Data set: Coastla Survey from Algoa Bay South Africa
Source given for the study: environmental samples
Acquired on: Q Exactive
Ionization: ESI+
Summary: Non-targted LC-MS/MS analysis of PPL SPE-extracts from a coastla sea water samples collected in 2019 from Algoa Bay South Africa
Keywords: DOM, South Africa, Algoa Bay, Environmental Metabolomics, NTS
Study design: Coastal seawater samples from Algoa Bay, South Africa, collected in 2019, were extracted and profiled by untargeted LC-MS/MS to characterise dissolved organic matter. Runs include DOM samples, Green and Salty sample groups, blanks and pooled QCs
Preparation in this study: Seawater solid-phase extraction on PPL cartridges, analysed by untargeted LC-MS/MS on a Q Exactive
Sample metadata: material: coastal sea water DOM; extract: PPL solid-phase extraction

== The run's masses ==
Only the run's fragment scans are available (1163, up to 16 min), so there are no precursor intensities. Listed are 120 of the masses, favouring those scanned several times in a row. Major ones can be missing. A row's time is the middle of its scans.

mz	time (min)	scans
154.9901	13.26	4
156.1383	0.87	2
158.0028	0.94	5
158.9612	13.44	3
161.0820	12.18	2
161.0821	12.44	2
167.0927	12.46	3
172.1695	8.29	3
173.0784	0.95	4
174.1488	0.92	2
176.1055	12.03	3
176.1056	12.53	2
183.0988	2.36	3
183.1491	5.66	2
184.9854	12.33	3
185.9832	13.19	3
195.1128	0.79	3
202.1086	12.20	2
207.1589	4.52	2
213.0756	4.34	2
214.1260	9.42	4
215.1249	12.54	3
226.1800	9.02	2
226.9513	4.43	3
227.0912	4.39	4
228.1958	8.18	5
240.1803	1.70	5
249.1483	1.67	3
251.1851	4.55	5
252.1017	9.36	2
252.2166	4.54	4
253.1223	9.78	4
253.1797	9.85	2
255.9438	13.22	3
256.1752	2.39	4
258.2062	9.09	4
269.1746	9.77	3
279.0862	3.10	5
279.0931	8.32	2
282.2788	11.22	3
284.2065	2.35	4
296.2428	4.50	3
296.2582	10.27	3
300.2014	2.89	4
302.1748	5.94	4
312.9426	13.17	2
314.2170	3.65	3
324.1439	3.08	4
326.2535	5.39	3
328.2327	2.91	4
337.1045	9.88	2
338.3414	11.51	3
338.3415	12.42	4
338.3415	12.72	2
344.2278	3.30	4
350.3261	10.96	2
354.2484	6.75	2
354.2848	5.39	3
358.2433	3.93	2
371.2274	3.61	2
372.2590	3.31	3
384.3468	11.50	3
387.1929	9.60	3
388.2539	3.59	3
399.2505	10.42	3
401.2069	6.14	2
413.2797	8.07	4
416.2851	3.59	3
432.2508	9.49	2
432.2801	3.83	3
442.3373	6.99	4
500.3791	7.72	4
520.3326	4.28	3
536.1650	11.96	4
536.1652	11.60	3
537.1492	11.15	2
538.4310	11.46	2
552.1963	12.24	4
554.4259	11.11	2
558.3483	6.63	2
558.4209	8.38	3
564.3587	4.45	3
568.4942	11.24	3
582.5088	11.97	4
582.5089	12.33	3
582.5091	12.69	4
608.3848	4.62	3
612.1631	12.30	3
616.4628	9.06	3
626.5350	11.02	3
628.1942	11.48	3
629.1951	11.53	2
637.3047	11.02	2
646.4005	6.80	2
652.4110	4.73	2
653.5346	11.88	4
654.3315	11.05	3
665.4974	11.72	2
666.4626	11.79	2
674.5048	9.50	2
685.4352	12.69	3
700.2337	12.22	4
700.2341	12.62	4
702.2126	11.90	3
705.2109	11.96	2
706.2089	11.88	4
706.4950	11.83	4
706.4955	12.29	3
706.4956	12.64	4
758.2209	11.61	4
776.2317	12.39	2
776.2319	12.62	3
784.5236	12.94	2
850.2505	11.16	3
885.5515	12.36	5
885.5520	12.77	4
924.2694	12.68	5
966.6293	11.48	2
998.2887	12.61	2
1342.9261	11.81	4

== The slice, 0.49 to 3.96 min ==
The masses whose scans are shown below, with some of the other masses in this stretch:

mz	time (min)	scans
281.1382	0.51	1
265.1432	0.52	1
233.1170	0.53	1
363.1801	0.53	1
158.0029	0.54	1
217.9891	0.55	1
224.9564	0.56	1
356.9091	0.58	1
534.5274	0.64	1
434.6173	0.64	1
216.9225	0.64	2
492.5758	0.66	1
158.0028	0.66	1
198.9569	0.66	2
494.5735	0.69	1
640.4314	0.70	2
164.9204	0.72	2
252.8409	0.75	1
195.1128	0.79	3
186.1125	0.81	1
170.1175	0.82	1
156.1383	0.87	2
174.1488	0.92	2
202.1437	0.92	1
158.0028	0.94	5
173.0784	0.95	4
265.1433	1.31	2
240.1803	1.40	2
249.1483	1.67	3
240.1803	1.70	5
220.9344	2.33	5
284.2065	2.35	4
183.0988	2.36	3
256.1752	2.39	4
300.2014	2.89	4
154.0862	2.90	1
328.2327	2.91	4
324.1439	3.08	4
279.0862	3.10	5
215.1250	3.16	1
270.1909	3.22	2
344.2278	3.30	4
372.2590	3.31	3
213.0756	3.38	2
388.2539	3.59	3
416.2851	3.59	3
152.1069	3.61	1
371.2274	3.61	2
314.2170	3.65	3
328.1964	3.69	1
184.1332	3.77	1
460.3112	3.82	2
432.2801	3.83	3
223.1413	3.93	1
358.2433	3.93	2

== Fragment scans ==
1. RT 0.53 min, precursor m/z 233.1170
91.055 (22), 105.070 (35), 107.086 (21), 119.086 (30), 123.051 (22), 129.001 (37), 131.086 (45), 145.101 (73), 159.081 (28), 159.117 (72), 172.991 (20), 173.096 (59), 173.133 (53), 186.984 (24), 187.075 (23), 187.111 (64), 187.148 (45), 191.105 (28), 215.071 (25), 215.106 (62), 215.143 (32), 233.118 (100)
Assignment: The ion is C14H17O3+.
Peak formulas, by exact mass: 233.118: precursor; 187.111: C13H15O+; 187.075: C12H11O2+; 173.096: C12H13O+; 159.117: C12H15+; 159.081: C11H11O+; 145.101: C11H13+; 131.086: C10H11+; 119.086: C9H11+; 107.086: C8H11+; 105.070: C8H9+; 91.055: C7H7+

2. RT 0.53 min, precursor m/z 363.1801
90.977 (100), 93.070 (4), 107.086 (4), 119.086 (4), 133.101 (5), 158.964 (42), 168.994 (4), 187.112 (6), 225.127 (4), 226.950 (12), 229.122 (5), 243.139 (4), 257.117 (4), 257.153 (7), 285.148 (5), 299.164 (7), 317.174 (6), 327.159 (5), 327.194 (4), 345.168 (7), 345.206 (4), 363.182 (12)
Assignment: The ion is C20H27O6+. Some main peaks are unassigned, so the spectrum may be mixed.

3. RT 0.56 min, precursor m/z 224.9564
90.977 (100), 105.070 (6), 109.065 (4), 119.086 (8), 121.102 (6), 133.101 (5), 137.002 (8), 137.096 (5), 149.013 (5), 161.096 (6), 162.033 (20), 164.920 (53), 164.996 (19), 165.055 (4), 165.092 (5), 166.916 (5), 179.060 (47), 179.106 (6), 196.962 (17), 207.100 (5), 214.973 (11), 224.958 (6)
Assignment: Precursor loses CO to 196.962.

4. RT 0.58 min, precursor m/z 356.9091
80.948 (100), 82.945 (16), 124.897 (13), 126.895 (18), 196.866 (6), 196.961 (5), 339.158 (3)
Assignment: Likely inorganic or metal-containing ion.

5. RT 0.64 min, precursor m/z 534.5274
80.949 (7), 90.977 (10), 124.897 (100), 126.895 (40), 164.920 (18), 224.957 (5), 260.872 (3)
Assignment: Likely inorganic or metal-containing ion.

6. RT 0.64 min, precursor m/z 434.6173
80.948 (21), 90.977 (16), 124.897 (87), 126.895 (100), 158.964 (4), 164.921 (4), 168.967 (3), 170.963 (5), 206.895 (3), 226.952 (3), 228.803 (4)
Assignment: Likely inorganic or metal-containing ion.

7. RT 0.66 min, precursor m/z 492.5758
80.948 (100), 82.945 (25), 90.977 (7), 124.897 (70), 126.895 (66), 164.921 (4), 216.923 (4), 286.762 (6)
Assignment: Likely inorganic or metal-containing ion.

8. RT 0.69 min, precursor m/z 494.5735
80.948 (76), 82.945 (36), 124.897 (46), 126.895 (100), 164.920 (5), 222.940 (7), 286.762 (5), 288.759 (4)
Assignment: Likely inorganic or metal-containing ion.

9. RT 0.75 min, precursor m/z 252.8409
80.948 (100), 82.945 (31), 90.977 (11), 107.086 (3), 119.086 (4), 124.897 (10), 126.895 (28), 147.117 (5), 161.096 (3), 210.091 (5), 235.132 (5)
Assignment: Likely inorganic or metal-containing ion.

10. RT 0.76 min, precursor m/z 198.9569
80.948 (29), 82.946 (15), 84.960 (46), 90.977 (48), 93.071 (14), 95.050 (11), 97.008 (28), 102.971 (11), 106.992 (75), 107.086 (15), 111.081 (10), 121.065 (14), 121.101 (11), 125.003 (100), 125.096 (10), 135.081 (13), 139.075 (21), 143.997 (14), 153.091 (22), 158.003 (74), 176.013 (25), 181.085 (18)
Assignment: Not annotated.

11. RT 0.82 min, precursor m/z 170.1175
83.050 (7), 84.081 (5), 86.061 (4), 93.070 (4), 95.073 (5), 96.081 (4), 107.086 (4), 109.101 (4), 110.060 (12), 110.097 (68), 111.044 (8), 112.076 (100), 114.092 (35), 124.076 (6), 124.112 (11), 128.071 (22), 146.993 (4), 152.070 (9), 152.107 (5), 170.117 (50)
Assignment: Ion C9H16NO2+, likely [M+H]+ of C9H15NO2; structure open.
Peak formulas, by exact mass: 170.117: precursor; 152.107: C9H14NO+; 128.071: C6H10NO2+; 124.112: C8H14N+; 124.076: C7H10NO+; 114.092: C6H12NO+; 112.076: C6H10NO+; 111.044: C6H7O2+; 110.097: C7H12N+; 110.060: C6H8NO+; 107.086: C8H11+; 86.061: C4H8NO+; 84.081: C5H10N+; 83.050: C5H7O+

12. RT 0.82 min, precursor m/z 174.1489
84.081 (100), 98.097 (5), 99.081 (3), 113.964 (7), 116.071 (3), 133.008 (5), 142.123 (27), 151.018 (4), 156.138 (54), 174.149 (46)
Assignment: Ion C9H20NO2+, likely [M+H]+ of C9H19NO2; structure open.
Peak formulas, by exact mass: 174.149: precursor; 156.138: C9H18NO+; 142.123: C8H16NO+; 98.097: C6H12N+; 84.081: C5H10N+

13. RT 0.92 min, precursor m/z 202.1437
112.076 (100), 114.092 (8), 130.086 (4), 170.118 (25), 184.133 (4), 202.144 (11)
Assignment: Ion C10H20NO3+, likely [M+H]+ of C10H19NO3; structure open.
Peak formulas, by exact mass: 202.144: precursor; 184.133: C10H18NO2+; 170.118: C9H16NO2+; 114.092: C6H12NO+; 112.076: C6H10NO+

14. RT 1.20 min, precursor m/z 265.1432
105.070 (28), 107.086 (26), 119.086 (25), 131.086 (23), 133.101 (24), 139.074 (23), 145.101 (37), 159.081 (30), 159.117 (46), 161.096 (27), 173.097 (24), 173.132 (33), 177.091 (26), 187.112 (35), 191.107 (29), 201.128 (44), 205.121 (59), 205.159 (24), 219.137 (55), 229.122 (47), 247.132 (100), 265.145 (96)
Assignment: Tentatively CC(C(=O)O)=C1CCC2(C)CCC(=O)C(C)C2C1=O (C15H20O4, [M+H]+).
Peak formulas, by exact mass: 265.145: precursor; 229.122: C15H17O2+; 201.128: C14H17O+; 191.107: C12H15O2+; 187.112: C13H15O+; 177.091: C11H13O2+; 173.132: C13H17+; 173.097: C12H13O+; 161.096: C11H13O+; 159.117: C12H15+; 159.081: C11H11O+; 145.101: C11H13+; 133.101: C10H13+; 131.086: C10H11+; 119.086: C9H11+; 107.086: C8H11+; 105.070: C8H9+
Candidates, with the chance of each: CC(C(=O)O)=C1CCC2(C)CCC(=O)C(C)C2C1=O as [M+H]+ (0.52); artemisinin, CC1CCC2C(C)C(=O)OC3OC4(C)CCC1C32OO4 as [M+H-H2O]+ (0.10); none of these (0.38)

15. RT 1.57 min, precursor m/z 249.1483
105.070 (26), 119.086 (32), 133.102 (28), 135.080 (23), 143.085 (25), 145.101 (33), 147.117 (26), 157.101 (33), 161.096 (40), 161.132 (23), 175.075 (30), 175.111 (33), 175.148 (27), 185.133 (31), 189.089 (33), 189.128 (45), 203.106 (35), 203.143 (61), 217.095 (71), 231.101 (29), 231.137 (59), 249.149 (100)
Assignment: Ion C15H21O3+, likely [M+H]+ of C15H20O3; structure open.
Peak formulas, by exact mass: 249.149: precursor; 203.143: C14H19O+; 203.106: C13H15O2+; 189.128: C13H17O+; 185.133: C14H17+; 175.148: C13H19+; 175.111: C12H15O+; 175.075: C11H11O2+; 161.132: C12H17+; 161.096: C11H13O+; 157.101: C12H13+; 147.117: C11H15+; 145.101: C11H13+; 143.085: C11H11+; 135.080: C9H11O+; 133.102: C10H13+; 119.086: C9H11+; 105.070: C8H9+

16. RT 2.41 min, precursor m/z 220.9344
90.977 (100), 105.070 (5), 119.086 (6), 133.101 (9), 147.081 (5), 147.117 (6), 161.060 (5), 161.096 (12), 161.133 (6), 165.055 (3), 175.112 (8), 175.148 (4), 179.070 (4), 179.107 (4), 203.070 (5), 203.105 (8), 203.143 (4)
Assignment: Not annotated.

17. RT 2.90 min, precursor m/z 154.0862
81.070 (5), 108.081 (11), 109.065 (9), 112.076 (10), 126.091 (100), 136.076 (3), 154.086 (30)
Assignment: The ion is C8H12NO2+.
Peak formulas, by exact mass: 154.086: precursor; 126.091: C7H12NO+; 112.076: C6H10NO+; 109.065: C7H9O+; 108.081: C7H10N+; 81.070: C6H9+

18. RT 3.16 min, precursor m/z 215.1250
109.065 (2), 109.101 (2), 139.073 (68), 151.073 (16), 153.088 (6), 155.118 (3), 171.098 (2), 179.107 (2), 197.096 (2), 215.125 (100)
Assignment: Ion C7H15N6O2+, likely [M+H]+ of C7H14N6O2; structure open.

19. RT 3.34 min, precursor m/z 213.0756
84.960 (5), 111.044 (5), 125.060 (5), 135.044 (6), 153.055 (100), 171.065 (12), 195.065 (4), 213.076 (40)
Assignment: Ion C10H13O5+, likely [M+H]+ of C10H12O5; structure open.
Peak formulas, by exact mass: 213.076: precursor; 195.065: C10H11O4+; 171.065: C8H11O4+; 153.055: C8H9O3+; 135.044: C8H7O2+; 125.060: C7H9O2+; 111.044: C6H7O2+
Candidates for C10H12O5 [M+H]+, with the chance of each: Asperlin, CC(=O)OC1C=CC(=O)OC1C1OC1C (0.24); (5-oxo-4,10-dioxatricyclo[5.2.1.02,6]decan-8-yl) acetate, CC(=O)OC1CC2OC1C1C(=O)OCC21 (0.04); CC(=O)OC1CC2OC(=O)CC2C1C=O (0.03); none of these (0.69)

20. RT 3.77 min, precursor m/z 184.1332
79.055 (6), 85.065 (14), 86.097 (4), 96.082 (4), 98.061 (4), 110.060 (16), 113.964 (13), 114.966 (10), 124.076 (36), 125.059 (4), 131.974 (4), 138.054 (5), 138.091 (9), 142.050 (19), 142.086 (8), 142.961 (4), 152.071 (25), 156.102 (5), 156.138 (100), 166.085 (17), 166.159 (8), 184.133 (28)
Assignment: The ion is C10H18NO2+.
Peak formulas, by exact mass: 184.133: precursor; 156.138: C9H18NO+; 156.102: C8H14NO2+; 142.086: C7H12NO2+; 138.091: C8H12NO+; 124.076: C7H10NO+; 110.060: C6H8NO+; 98.061: C5H8NO+; 85.065: C5H9O+; 79.055: C6H7+

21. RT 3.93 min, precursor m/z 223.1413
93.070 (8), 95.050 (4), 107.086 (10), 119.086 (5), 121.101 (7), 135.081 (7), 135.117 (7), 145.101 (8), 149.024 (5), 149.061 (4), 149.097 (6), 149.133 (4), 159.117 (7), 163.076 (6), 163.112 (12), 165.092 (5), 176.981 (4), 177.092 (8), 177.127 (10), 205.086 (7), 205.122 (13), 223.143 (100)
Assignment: Small ions: 149.133 C11H17+.

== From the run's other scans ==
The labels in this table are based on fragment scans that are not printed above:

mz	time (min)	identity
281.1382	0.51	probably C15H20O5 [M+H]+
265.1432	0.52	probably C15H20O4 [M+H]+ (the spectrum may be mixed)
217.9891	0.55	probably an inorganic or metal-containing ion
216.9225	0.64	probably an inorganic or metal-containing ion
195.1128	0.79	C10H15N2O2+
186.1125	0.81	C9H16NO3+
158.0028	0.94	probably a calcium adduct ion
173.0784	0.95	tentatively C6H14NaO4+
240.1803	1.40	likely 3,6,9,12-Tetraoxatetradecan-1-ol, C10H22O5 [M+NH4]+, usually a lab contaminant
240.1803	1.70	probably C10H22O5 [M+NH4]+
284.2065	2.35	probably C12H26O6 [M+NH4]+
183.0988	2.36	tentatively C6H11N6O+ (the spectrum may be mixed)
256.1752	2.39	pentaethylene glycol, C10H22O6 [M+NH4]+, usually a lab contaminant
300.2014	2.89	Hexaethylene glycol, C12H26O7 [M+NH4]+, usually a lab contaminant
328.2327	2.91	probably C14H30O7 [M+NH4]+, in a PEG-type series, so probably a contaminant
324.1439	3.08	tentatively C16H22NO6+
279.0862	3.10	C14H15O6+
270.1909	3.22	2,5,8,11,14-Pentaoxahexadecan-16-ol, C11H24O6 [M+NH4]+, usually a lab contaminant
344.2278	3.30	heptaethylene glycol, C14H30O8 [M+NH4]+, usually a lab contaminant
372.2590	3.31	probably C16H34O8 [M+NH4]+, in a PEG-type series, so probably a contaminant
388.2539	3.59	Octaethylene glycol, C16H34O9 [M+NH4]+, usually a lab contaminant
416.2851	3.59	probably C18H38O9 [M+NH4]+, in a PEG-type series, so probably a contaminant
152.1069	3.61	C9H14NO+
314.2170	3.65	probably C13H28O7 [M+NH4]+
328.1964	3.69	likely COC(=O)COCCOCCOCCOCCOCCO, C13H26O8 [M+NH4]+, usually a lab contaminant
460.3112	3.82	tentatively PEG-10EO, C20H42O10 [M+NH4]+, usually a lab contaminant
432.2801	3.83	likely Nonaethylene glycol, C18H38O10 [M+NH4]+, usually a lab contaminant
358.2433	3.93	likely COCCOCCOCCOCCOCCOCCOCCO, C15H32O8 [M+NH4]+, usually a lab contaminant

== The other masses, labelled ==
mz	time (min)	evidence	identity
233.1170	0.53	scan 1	C14H17O3+
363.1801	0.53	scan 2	probably C20H27O6+ (the spectrum may be mixed)
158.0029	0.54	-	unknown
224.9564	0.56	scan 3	unknown
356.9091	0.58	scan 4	probably an inorganic or metal-containing ion
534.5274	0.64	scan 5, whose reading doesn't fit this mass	unknown
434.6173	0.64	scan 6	probably an inorganic or metal-containing ion
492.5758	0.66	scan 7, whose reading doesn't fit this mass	unknown
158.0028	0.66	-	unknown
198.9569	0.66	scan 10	unknown
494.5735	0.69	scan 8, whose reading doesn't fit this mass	unknown
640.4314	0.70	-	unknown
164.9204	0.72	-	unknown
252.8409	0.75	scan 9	probably an inorganic or metal-containing ion
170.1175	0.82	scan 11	probably C9H15NO2 [M+H]+
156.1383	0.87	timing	probably [M+H-H2O]+ of the molecule that gives 174.1488 (C9H19NO2)
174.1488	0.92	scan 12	probably C9H19NO2 [M+H]+
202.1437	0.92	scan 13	probably C10H19NO3 [M+H]+
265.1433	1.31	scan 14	tentatively CC(C(=O)O)=C1CCC2(C)CCC(=O)C(C)C2C1=O, C15H20O4 [M+H]+
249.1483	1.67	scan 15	probably C15H20O3 [M+H]+
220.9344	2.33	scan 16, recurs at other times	unknown (perhaps background, or a peak's tail)
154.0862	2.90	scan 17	C8H12NO2+
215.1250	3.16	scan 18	probably C7H14N6O2 [M+H]+
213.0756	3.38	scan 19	probably C10H12O5 [M+H]+
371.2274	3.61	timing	probably [M+H]+ of the molecule that gives 388.2539 (Octaethylene glycol), usually a lab contaminant
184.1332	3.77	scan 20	C10H18NO2+
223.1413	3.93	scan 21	unknown

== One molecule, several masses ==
- At 0.92 min, 2 masses probably come from one molecule, C9H19NO2: 174.1488 [M+H]+ and 156.1383 [M+H-H2O]+.
- At 3.59 min, 2 masses probably come from one molecule, Octaethylene glycol (C16H34O9), usually a lab contaminant: 388.2539 [M+NH4]+ and 371.2274 [M+H]+.